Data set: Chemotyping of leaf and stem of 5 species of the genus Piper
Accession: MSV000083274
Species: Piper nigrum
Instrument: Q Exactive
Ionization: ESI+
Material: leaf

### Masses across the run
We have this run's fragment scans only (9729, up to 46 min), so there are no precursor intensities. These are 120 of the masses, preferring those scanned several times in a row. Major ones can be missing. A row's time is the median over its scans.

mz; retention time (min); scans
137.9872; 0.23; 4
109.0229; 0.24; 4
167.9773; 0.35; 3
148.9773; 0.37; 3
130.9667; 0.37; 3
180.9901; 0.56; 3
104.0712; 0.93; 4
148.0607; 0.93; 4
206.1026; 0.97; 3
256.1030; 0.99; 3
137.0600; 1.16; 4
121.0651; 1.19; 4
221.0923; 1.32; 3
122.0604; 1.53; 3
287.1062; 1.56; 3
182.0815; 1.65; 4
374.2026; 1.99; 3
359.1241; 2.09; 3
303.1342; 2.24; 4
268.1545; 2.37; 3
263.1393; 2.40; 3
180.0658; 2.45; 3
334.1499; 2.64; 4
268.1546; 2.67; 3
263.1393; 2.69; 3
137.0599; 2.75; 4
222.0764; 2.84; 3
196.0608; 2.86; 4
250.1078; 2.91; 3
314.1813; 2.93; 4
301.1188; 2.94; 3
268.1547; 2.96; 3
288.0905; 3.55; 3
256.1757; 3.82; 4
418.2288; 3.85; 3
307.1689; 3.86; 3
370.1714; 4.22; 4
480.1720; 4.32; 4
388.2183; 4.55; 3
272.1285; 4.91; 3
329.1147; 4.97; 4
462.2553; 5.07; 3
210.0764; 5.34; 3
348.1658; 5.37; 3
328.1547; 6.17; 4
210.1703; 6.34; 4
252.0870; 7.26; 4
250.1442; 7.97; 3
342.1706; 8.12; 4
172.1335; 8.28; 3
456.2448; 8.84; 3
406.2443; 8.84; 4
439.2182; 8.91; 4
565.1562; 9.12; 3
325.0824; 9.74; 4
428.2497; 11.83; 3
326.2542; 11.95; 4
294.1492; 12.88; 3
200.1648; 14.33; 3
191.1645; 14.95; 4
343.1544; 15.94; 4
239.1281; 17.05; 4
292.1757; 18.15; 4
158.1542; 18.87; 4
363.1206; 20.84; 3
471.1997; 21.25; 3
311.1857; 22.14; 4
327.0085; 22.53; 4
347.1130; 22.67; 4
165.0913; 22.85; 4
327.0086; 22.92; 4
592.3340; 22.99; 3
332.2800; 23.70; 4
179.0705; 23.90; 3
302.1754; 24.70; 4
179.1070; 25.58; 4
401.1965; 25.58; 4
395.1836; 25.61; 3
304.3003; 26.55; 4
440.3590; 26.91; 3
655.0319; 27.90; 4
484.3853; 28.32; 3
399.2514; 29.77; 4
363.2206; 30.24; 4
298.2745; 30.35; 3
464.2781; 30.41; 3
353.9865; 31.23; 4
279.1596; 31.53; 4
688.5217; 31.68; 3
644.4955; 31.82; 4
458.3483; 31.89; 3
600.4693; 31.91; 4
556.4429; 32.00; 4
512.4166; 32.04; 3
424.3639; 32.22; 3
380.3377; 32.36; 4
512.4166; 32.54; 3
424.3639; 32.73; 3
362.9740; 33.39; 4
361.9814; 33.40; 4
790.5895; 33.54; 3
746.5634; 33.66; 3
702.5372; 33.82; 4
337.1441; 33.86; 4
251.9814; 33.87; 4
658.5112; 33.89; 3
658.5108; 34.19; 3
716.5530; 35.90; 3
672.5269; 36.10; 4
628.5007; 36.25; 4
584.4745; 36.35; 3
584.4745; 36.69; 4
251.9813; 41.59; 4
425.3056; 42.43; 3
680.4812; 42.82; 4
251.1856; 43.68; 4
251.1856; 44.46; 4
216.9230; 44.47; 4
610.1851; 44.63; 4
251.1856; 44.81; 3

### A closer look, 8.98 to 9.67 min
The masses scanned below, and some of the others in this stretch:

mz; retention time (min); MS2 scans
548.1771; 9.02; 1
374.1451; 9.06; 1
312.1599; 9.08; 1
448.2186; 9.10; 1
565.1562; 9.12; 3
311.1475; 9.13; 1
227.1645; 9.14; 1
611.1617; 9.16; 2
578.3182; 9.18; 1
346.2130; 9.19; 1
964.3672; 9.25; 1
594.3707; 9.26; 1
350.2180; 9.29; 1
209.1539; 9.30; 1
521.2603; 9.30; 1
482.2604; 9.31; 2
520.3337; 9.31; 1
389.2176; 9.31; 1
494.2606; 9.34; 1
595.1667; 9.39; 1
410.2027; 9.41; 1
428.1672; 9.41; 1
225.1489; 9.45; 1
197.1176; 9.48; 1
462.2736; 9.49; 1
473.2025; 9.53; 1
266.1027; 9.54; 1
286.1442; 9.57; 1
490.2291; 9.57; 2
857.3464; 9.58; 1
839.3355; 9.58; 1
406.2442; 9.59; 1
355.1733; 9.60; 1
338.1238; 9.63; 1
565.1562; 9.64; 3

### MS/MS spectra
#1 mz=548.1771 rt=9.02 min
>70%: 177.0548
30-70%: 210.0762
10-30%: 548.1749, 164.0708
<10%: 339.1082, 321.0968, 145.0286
[M+H]+ of C26H29NO12; a weak lead is COC(=O)C1Cc2cc(O)c(OC3OC(CO)C(O)C(O)C3O)cc2N1C(=O)C=Cc1ccc(O)c(OC)c1 or something close to it.
Annotated peaks: 145.0286 C9H5O2+ | 164.0708 C9H10NO2+ | 177.0548 C10H9O3+ | 210.0762 C10H12NO4+ | 321.0968 C16H17O7+ | 339.1082 C16H19O8+ | 548.1749 C26H30NO12+ precursor

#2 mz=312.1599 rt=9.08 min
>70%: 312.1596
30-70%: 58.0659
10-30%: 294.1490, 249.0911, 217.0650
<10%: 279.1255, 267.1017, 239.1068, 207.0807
The ion is C19H22NO3+.
Annotated peaks: 58.0659 C3H8N+ | 207.0807 C15H11O+ | 217.0650 C16H9O+ | 239.1068 C16H15O2+ (C3H7NO lost) | 249.0911 C17H13O2+ | 267.1017 C17H15O3+ (C2H7N lost) | 294.1490 C19H20NO2+ (H2O lost) | 312.1596 C19H22NO3+ precursor

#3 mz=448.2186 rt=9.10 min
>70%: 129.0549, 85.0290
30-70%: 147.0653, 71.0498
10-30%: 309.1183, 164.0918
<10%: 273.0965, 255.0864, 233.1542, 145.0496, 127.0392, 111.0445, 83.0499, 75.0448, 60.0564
[M+NH4]+ of C20H30O10; a weak lead is CC1OC(OC2C(O)C(CO)OC(OCCc3ccccc3)C2O)C(O)C(O)C1O or something close to it.
Annotated peaks: 71.0498 C4H7O+ | 75.0448 C3H7O2+ | 83.0499 C5H7O+ | 85.0290 C4H5O2+ | 111.0445 C6H7O2+ | 127.0392 C6H7O3+ | 129.0549 C6H9O3+ | 145.0496 C6H9O4+ | 147.0653 C6H11O4+ | 164.0918 C6H14NO4+ | 233.1542 C15H21O2+ | 255.0864 C12H15O6+ | 273.0965 C12H17O7+ | 309.1183 C12H21O9+

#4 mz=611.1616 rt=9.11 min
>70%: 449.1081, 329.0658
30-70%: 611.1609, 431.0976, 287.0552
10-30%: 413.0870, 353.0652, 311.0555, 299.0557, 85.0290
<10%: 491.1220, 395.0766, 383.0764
[M+H]+ of C27H30O16; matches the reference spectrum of O=c1cc(-c2ccc(O)c(O)c2)oc2c(C3OC(CO)C(O)C(O)C3OC3OC(CO)C(O)C(O)C3O)c(O)cc(O)c12. Stereochemistry is not determined.
Annotated peaks: 85.0290 C4H5O2+ | 287.0552 C15H11O6+ | 299.0557 C16H11O6+ | 311.0555 C17H11O6+ | 329.0658 C17H13O7+ | 383.0764 C20H15O8+ | 413.0870 C21H17O9+ | 431.0976 C21H19O10+ | 449.1081 C21H21O11+ | 611.1609 C27H31O16+ precursor

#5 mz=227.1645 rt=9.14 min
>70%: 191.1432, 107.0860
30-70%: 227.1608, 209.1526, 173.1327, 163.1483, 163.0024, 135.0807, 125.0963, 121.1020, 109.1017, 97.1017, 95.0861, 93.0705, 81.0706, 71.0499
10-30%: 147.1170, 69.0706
Ion C13H23O3+, likely [M+H]+ of C13H22O3; structure open.
Annotated peaks: 69.0706 C5H9+ | 71.0499 C4H7O+ | 81.0706 C6H9+ | 93.0705 C7H9+ | 95.0861 C7H11+ | 97.1017 C7H13+ | 107.0860 C8H11+ | 109.1017 C8H13+ | 121.1020 C9H13+ | 125.0963 C8H13O+ | 147.1170 C11H15+ | 163.1483 C12H19+ (CH2O2 + H2O lost) | 173.1327 C13H17+ (3 H2O lost) | 191.1432 C13H19O+ (2 H2O lost)

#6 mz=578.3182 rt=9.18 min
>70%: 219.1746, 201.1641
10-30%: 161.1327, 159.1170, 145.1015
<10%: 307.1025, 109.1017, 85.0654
Ion C27H48NO12+, likely [M+NH4]+ of C27H44O12; structure open.
Annotated peaks: 85.0654 C5H9O+ | 109.1017 C8H13+ | 145.1015 C11H13+ | 159.1170 C12H15+ | 161.1327 C12H17+ | 201.1641 C15H21+ | 219.1746 C15H23O+ | 307.1025 C12H19O9+

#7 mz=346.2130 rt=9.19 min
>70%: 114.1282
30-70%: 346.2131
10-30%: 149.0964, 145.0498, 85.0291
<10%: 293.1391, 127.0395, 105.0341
Formula candidates: C19H28N3O3+, score 0.90. The first would be C19H27N3O3 as [M+H]+. Assuming C19H28N3O3+: fragments: 149.0964 C10H13O+, 127.0395 C6H7O3+, 114.1282 C7H16N+, 105.0341 C7H5O+, 85.0291 C4H5O2+.

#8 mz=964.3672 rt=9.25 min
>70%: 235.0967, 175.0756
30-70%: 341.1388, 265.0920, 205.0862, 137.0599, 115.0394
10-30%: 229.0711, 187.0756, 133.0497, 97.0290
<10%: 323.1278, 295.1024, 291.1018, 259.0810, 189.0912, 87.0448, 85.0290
Fragments with one fitting formula: 137.0599 C8H9O2+, 133.0497 C5H9O4+, 115.0394 C5H7O3+, 97.0290 C5H5O2+, 85.0290 C4H5O2+.

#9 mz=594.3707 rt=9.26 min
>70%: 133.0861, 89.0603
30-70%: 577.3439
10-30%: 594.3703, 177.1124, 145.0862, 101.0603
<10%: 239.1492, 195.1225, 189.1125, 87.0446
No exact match. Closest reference: dodecaethylene glycol, OCCOCCOCCOCCOCCOCCOCCOCCOCCOCCOCCOCCO ([M+NH4]+ 564.3590), shifted by +30.0106 (+CH2O). So [M+NH4]+ of C25H52O14. The link is tentative.
Annotated peaks: 87.0446 C4H7O2+ | 89.0603 C4H9O2+ | 133.0861 C6H13O3+ | 177.1124 C8H17O4+ | 577.3439 C25H53O14+ (NH3 lost) | 594.3703 C25H56NO14+ precursor

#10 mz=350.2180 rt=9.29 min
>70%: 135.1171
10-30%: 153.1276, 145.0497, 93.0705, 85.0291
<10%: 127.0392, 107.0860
Ion C16H32NO7+, likely [M+NH4]+ of C16H28O7; structure open. Class: Prenol lipids.
Candidates for C16H28O7 [M+NH4]+, with the chance of each: CC(C)C1(OC2OC(CO)C(O)C(O)C2O)CC=C(CO)CC1 (0.05) | CC(C)=CCC(O)C(C)=CCOC1OC(CO)C(O)C(O)C1O (0.05) | something else (0.90)
Annotated peaks: 85.0291 C4H5O2+ | 93.0705 C7H9+ | 107.0860 C8H11+ | 127.0392 C6H7O3+ | 135.1171 C10H15+ | 145.0497 C6H9O4+ | 153.1276 C10H17O+

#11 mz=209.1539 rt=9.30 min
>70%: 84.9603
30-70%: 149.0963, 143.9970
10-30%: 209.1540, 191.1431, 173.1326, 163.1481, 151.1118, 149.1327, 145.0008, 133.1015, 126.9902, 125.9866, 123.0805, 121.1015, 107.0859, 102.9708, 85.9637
The ion is C13H21O2+. May be an in-source fragment.

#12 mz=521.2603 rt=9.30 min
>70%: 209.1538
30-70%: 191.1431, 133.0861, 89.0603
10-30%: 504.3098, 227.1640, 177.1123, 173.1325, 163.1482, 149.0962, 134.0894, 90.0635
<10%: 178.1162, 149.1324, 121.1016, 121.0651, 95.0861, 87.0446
Ion C24H41O12+, likely [M+H]+ of C24H40O12; structure open.
Candidates for C24H40O12 [M+H]+, with the chance of each: CC1=CC(=O)CC(C)(C)C1(O)CCC(C)OC1OC(COC2OC(CO)C(O)C2O)C(O)C(O)C1O (0.11) | CC(C=CC1(O)C(C)CC(=O)CC1(C)C)OC1OC(COC2OCC(O)C(O)C2O)C(O)C(O)C1O (0.08) | CC(CCC1C(CO)=CC(=O)CC1(C)C)OC1OC(COC2OCC(O)(CO)C2O)C(O)C(O)C1O (in silico) (0.05) | 7,8-Dihydrovomifoliol 9-[apiosyl-(1->6)-glucoside], CC1=CC(=O)CC(C)(C)C1(O)CCC(C)OC1OC(COC2OCC(O)(CO)C2O)C(O)C(O)C1O (0.03) | something else (0.73)
Annotated peaks: 87.0446 C4H7O2+ | 89.0603 C4H9O2+ | 95.0861 C7H11+ | 121.0651 C8H9O+ | 121.1016 C9H13+ | 133.0861 C6H13O3+ | 149.0962 C10H13O+ | 149.1324 C11H17+ | 163.1482 C12H19+ | 173.1325 C13H17+ | 177.1123 C8H17O4+ | 191.1431 C13H19O+ | 209.1538 C13H21O2+ | 227.1640 C13H23O3+

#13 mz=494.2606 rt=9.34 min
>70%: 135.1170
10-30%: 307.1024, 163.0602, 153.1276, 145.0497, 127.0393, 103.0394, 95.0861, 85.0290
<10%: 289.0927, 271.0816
Ion C22H40NO11+, likely [M+NH4]+ of C22H36O11; structure open.
Annotated peaks: 85.0290 C4H5O2+ | 95.0861 C7H11+ | 103.0394 C4H7O3+ | 127.0393 C6H7O3+ | 135.1170 C10H15+ | 145.0497 C6H9O4+ | 153.1276 C10H17O+ | 163.0602 C6H11O5+ | 271.0816 C12H15O7+ | 289.0927 C12H17O8+ | 307.1024 C12H19O9+

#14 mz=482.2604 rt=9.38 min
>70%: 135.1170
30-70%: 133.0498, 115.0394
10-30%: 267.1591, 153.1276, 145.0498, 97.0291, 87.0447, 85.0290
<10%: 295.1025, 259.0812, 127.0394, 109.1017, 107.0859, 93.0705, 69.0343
Ion C21H40NO11+, likely [M+NH4]+ of C21H36O11; structure open.
Annotated peaks: 69.0343 C4H5O+ | 85.0290 C4H5O2+ | 87.0447 C4H7O2+ | 93.0705 C7H9+ | 97.0291 C5H5O2+ | 107.0859 C8H11+ | 109.1017 C8H13+ | 115.0394 C5H7O3+ | 127.0394 C6H7O3+ | 133.0498 C5H9O4+ | 135.1170 C10H15+ | 145.0498 C6H9O4+ | 153.1276 C10H17O+ | 259.0812 C11H15O7+ | 295.1025 C11H19O9+

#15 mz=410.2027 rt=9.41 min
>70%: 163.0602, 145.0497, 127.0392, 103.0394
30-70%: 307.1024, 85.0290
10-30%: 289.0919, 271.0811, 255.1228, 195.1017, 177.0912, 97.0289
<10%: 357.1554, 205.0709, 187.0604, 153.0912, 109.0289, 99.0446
Ion C17H32NO10+, likely [M+NH4]+ of C17H28O10; structure open. Class: Saccharolipids.
Candidates for C17H28O10 [M+NH4]+, with the chance of each: C=C(C)CCOC1OC(COC(=O)CC(C)(O)CC(=O)O)C(O)C(O)C1O (in silico) (0.17) | something else (0.83)
Annotated peaks: 85.0290 C4H5O2+ | 97.0289 C5H5O2+ | 99.0446 C5H7O2+ | 103.0394 C4H7O3+ | 109.0289 C6H5O2+ | 127.0392 C6H7O3+ | 145.0497 C6H9O4+ | 153.0912 C9H13O2+ | 163.0602 C6H11O5+ | 177.0912 C11H13O2+ | 187.0604 C8H11O5+ | 195.1017 C11H15O3+ | 205.0709 C8H13O6+ | 307.1024 C12H19O9+ | 357.1554 C17H25O8+ (2 H2O + NH3 lost)

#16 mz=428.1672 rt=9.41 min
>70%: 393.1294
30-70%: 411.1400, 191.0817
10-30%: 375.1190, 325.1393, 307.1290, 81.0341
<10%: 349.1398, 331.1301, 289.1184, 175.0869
The ion is best explained as C18H26N3O9+.
Annotated peaks: 81.0341 C5H5O+ | 175.0869 C10H11N2O+ | 191.0817 C10H11N2O2+ | 289.1184 C15H17N2O4+ | 307.1290 C15H19N2O5+ | 325.1393 C15H21N2O6+ | 331.1301 C17H19N2O5+ | 349.1398 C17H21N2O6+ (CH5NO3 lost) | 375.1190 C18H19N2O7+ (2 H2O + NH3 lost) | 393.1294 C18H21N2O8+ (H2O + NH3 lost) | 411.1400 C18H23N2O9+ (NH3 lost)

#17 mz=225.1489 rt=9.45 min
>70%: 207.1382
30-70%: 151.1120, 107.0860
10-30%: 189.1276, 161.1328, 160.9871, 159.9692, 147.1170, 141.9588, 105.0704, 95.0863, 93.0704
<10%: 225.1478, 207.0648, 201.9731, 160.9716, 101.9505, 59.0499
Ion C13H21O3+, likely [M+H]+ of C13H20O3; structure open.
Annotated peaks: 59.0499 C3H7O+ | 93.0704 C7H9+ | 95.0863 C7H11+ | 105.0704 C8H9+ | 107.0860 C8H11+ | 147.1170 C11H15+ (C2H6O3 lost) | 151.1120 C10H15O+ (C3H6O2 lost) | 161.1328 C12H17+ (CH2O2 + H2O lost) | 189.1276 C13H17O+ (2 H2O lost) | 207.1382 C13H19O2+ (H2O lost) | 225.1478 C13H21O3+ precursor

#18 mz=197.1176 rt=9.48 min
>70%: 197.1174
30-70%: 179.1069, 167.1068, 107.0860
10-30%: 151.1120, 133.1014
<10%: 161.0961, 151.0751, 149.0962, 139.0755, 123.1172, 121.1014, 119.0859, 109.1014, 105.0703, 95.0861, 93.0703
Ion C11H17O3+, likely [M+H]+ of C11H16O3; structure open.
Annotated peaks: 93.0703 C7H9+ | 95.0861 C7H11+ | 105.0703 C8H9+ (C3H8O3 lost) | 107.0860 C8H11+ (C3H6O3 lost) | 109.1014 C8H13+ (C3H4O3 lost) | 119.0859 C9H11+ (C2H6O3 lost) | 121.1014 C9H13+ (C2H4O3 lost) | 123.1172 C9H15+ (C2H2O3 lost) | 133.1014 C10H13+ (CH2O2 + H2O lost) | 139.0755 C8H11O2+ (C3H6O lost) | 149.0962 C10H13O+ (CH4O2 lost) | 151.0751 C9H11O2+ (C2H6O lost) | 151.1120 C10H15O+ (CH2O2 lost) | 161.0961 C11H13O+ (2 H2O lost) | 167.1068 C10H15O2+ (CH2O lost) | 179.1069 C11H15O2+ (H2O lost) | 197.1174 C11H17O3+ precursor

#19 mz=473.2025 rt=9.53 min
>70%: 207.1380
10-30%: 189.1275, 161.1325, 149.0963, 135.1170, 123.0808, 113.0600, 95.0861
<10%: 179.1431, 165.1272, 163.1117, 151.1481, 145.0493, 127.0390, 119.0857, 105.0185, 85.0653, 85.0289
The ion is C22H33O11+.
Annotated peaks: 85.0289 C4H5O2+ | 85.0653 C5H9O+ | 95.0861 C7H11+ | 105.0185 C3H5O4+ | 113.0600 C6H9O2+ | 119.0857 C9H11+ | 123.0808 C8H11O+ | 127.0390 C6H7O3+ | 135.1170 C10H15+ | 145.0493 C6H9O4+ | 149.0963 C10H13O+ | 151.1481 C11H19+ | 161.1325 C12H17+ | 163.1117 C11H15O+ | 165.1272 C11H17O+ | 179.1431 C12H19O+ | 189.1275 C13H17O+ | 207.1380 C13H19O2+

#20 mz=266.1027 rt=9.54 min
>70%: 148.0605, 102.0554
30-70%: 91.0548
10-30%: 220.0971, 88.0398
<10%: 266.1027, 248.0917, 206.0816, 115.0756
Ion C13H16NO5+, likely [M+H]+ of C13H15NO5; structure open. Class: Carboxylic acids and derivatives.
Annotated peaks: 88.0398 C3H6NO2+ | 91.0548 C7H7+ | 102.0554 C4H8NO2+ | 115.0756 C6H11O2+ | 148.0605 C5H10NO4+ | 206.0816 C11H12NO3+ (C2H4O2 lost) | 220.0971 C12H14NO3+ (CH2O2 lost) | 248.0917 C13H14NO4+ (H2O lost) | 266.1027 C13H16NO5+ precursor

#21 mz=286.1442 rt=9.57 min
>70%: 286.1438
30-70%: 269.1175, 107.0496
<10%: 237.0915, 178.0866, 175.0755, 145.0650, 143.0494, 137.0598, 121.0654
Putatively Coclaurine (C17H19NO3, [M+H]+): O(C)c1cc2c(cc1O)C(Cc1ccc(O)cc1)NCC2 Stereochemistry is not determined.
Annotated peaks: 107.0496 C7H7O+ hydroxybenzyl | 121.0654 C8H9O+ | 137.0598 C8H9O2+ | 143.0494 C10H7O+ | 145.0650 C10H9O+ | 175.0755 C11H11O2+ | 178.0866 C10H12NO2+ from *C1NCCc2cc(OC)c(O)cc21 | 237.0915 C16H13O2+ | 269.1175 C17H17O3+ (NH3 lost) | 286.1438 C17H20NO3+ precursor

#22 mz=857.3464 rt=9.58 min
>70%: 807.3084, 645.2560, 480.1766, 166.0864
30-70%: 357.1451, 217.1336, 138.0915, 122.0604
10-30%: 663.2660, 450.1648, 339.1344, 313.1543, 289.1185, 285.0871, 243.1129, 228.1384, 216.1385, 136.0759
Ion C41H53N4O16+, likely [M+H]+ of C41H52N4O16; structure open. Class: Tetrapyrroles and derivatives.
Annotated peaks: 122.0604 C7H8NO+ | 136.0759 C8H10NO+ | 138.0915 C8H12NO+ | 166.0864 C9H12NO2+ | 216.1385 C14H18NO+ | 217.1336 C13H17N2O+ | 228.1384 C15H18NO+ | 243.1129 C14H15N2O2+ | 285.0871 C15H13N2O4+ | 289.1185 C15H17N2O4+ | 339.1344 C19H19N2O4+ | 357.1451 C19H21N2O5+ | 450.1648 C21H26N2O9+• | 480.1766 C25H26N3O7+ | 807.3084 C40H47N4O14+

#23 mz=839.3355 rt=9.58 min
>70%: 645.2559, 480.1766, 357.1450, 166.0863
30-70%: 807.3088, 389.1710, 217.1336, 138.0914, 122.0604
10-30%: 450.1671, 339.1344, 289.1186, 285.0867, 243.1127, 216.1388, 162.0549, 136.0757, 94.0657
Comes out with scan 22, and together they fit one molecule, C41H52N4O16, as [M+H]+ there and [M+H-H2O]+ here. So this ion is probably C41H51N4O15+.
Candidates for C41H50N4O15 [M+H]+, with the chance of each: Ep-PxB-2, COC(=O)C1C(=O)c2c([nH]c(Cc3[nH]c(C=O)c(C)c3CCOC3OC(CO)C(O)C(O)C3O)c2C)C1c1[nH]c(C=C2NC(=O)C(C(O)CO)=C2C)c(C)c1CCC(=O)O (0.11) | something else (0.89)
Annotated peaks: 94.0657 C6H8N+ | 122.0604 C7H8NO+ | 136.0757 C8H10NO+ | 138.0914 C8H12NO+ | 162.0549 C9H8NO2+ | 166.0863 C9H12NO2+ | 216.1388 C14H18NO+ | 217.1336 C13H17N2O+ | 243.1127 C14H15N2O2+ | 285.0867 C15H13N2O4+ | 289.1186 C15H17N2O4+ | 339.1344 C19H19N2O4+ | 357.1450 C19H21N2O5+ | 389.1710 C20H25N2O6+ | 450.1671 C24H24N3O6+ | 480.1766 C25H26N3O7+ | 807.3088 C40H47N4O14+ (CH4O lost)

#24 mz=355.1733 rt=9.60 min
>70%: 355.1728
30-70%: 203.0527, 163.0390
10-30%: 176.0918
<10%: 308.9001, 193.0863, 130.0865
Ion C16H28NaO7+, likely [M+Na]+ of C16H28O7; structure open. This ion alone may not settle the call.
Annotated peaks: 163.0390 C9H7O3+ | 193.0863 C11H13O3+ | 203.0527 C6H12NaO6+ | 355.1728 C16H28NaO7+ precursor

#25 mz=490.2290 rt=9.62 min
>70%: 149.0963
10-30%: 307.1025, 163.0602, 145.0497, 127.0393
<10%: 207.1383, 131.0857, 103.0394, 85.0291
Ion C22H36NO11+, likely [M+NH4]+ of C22H32O11; structure open.
Annotated peaks: 85.0291 C4H5O2+ | 103.0394 C4H7O3+ | 127.0393 C6H7O3+ | 131.0857 C10H11+ | 145.0497 C6H9O4+ | 149.0963 C10H13O+ | 163.0602 C6H11O5+ | 207.1383 C13H19O2+ | 307.1025 C12H19O9+

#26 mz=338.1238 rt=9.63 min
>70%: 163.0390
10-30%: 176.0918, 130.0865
The ion is C16H20NO7+.
Annotated peaks: 130.0865 C6H12NO2+ | 163.0390 C9H7O3+ | 176.0918 C7H14NO4+

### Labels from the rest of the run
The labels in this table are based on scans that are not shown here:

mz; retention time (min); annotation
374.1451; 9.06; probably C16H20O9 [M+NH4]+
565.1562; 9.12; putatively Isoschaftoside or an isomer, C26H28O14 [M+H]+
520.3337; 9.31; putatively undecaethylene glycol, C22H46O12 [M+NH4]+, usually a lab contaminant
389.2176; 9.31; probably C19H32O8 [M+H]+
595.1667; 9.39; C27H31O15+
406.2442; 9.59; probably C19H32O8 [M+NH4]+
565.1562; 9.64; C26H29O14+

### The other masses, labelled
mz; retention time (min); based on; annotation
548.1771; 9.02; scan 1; tentatively COC(=O)C1Cc2cc(O)c(OC3OC(CO)C(O)C(O)C3O)cc2N1C(=O)C=Cc1ccc(O)c(OC)c1 or an isomer, C26H29NO12 [M+H]+
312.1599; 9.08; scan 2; C19H22NO3+
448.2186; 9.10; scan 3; tentatively CC1OC(OC2C(O)C(CO)OC(OCCc3ccccc3)C2O)C(O)C(O)C1O or an isomer, C20H30O10 [M+NH4]+
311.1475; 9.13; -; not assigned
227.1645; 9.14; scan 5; probably C13H22O3 [M+H]+
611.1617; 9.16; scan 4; putatively O=c1cc(-c2ccc(O)c(O)c2)oc2c(C3OC(CO)C(O)C(O)C3OC3OC(CO)C(O)C(O)C3O)c(O)cc(O)c12 or an isomer, C27H30O16 [M+H]+
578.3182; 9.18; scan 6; probably C27H44O12 [M+NH4]+
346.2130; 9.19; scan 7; not assigned
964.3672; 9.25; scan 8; not assigned
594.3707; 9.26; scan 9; probably C25H52O14 [M+NH4]+, in a PEG-type series, so probably a contaminant
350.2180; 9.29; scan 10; probably C16H28O7 [M+NH4]+
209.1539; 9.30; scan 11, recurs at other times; probably C13H21O2+ (perhaps background, or a peak's tail)
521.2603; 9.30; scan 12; probably C24H40O12 [M+H]+
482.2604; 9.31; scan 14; probably C21H36O11 [M+NH4]+
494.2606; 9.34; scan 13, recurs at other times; probably C22H36O11 [M+NH4]+ (perhaps background, or a peak's tail)
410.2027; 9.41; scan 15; probably C17H28O10 [M+NH4]+
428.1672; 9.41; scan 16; C18H26N3O9+
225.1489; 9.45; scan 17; probably C13H20O3 [M+H]+
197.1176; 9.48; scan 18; probably C11H16O3 [M+H]+
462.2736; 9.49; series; probably a PEG-type polymer or detergent, one of a series 44.026 Da apart in neutral mass
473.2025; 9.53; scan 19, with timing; probably [M+H]+ of the molecule that gives 490.2291 (C22H32O11)
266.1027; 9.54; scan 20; probably C13H15NO5 [M+H]+
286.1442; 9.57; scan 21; putatively Coclaurine, C17H19NO3 [M+H]+
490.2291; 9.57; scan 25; probably C22H32O11 [M+NH4]+
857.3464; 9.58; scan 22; probably C41H52N4O16 [M+H]+
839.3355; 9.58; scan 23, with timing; probably [M+H-H2O]+ of the molecule that gives 857.3464 (C41H52N4O16)
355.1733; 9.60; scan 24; probably C16H28O7 [M+Na]+
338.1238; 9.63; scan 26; C16H20NO7+

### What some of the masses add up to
- At 9.57 min, 2 masses probably come from one molecule, C22H32O11: 490.2291 [M+NH4]+ and 473.2025 [M+H]+.
- At 9.58 min, 2 masses probably come from one molecule, C41H52N4O16: 857.3464 [M+H]+ and 839.3355 [M+H-H2O]+.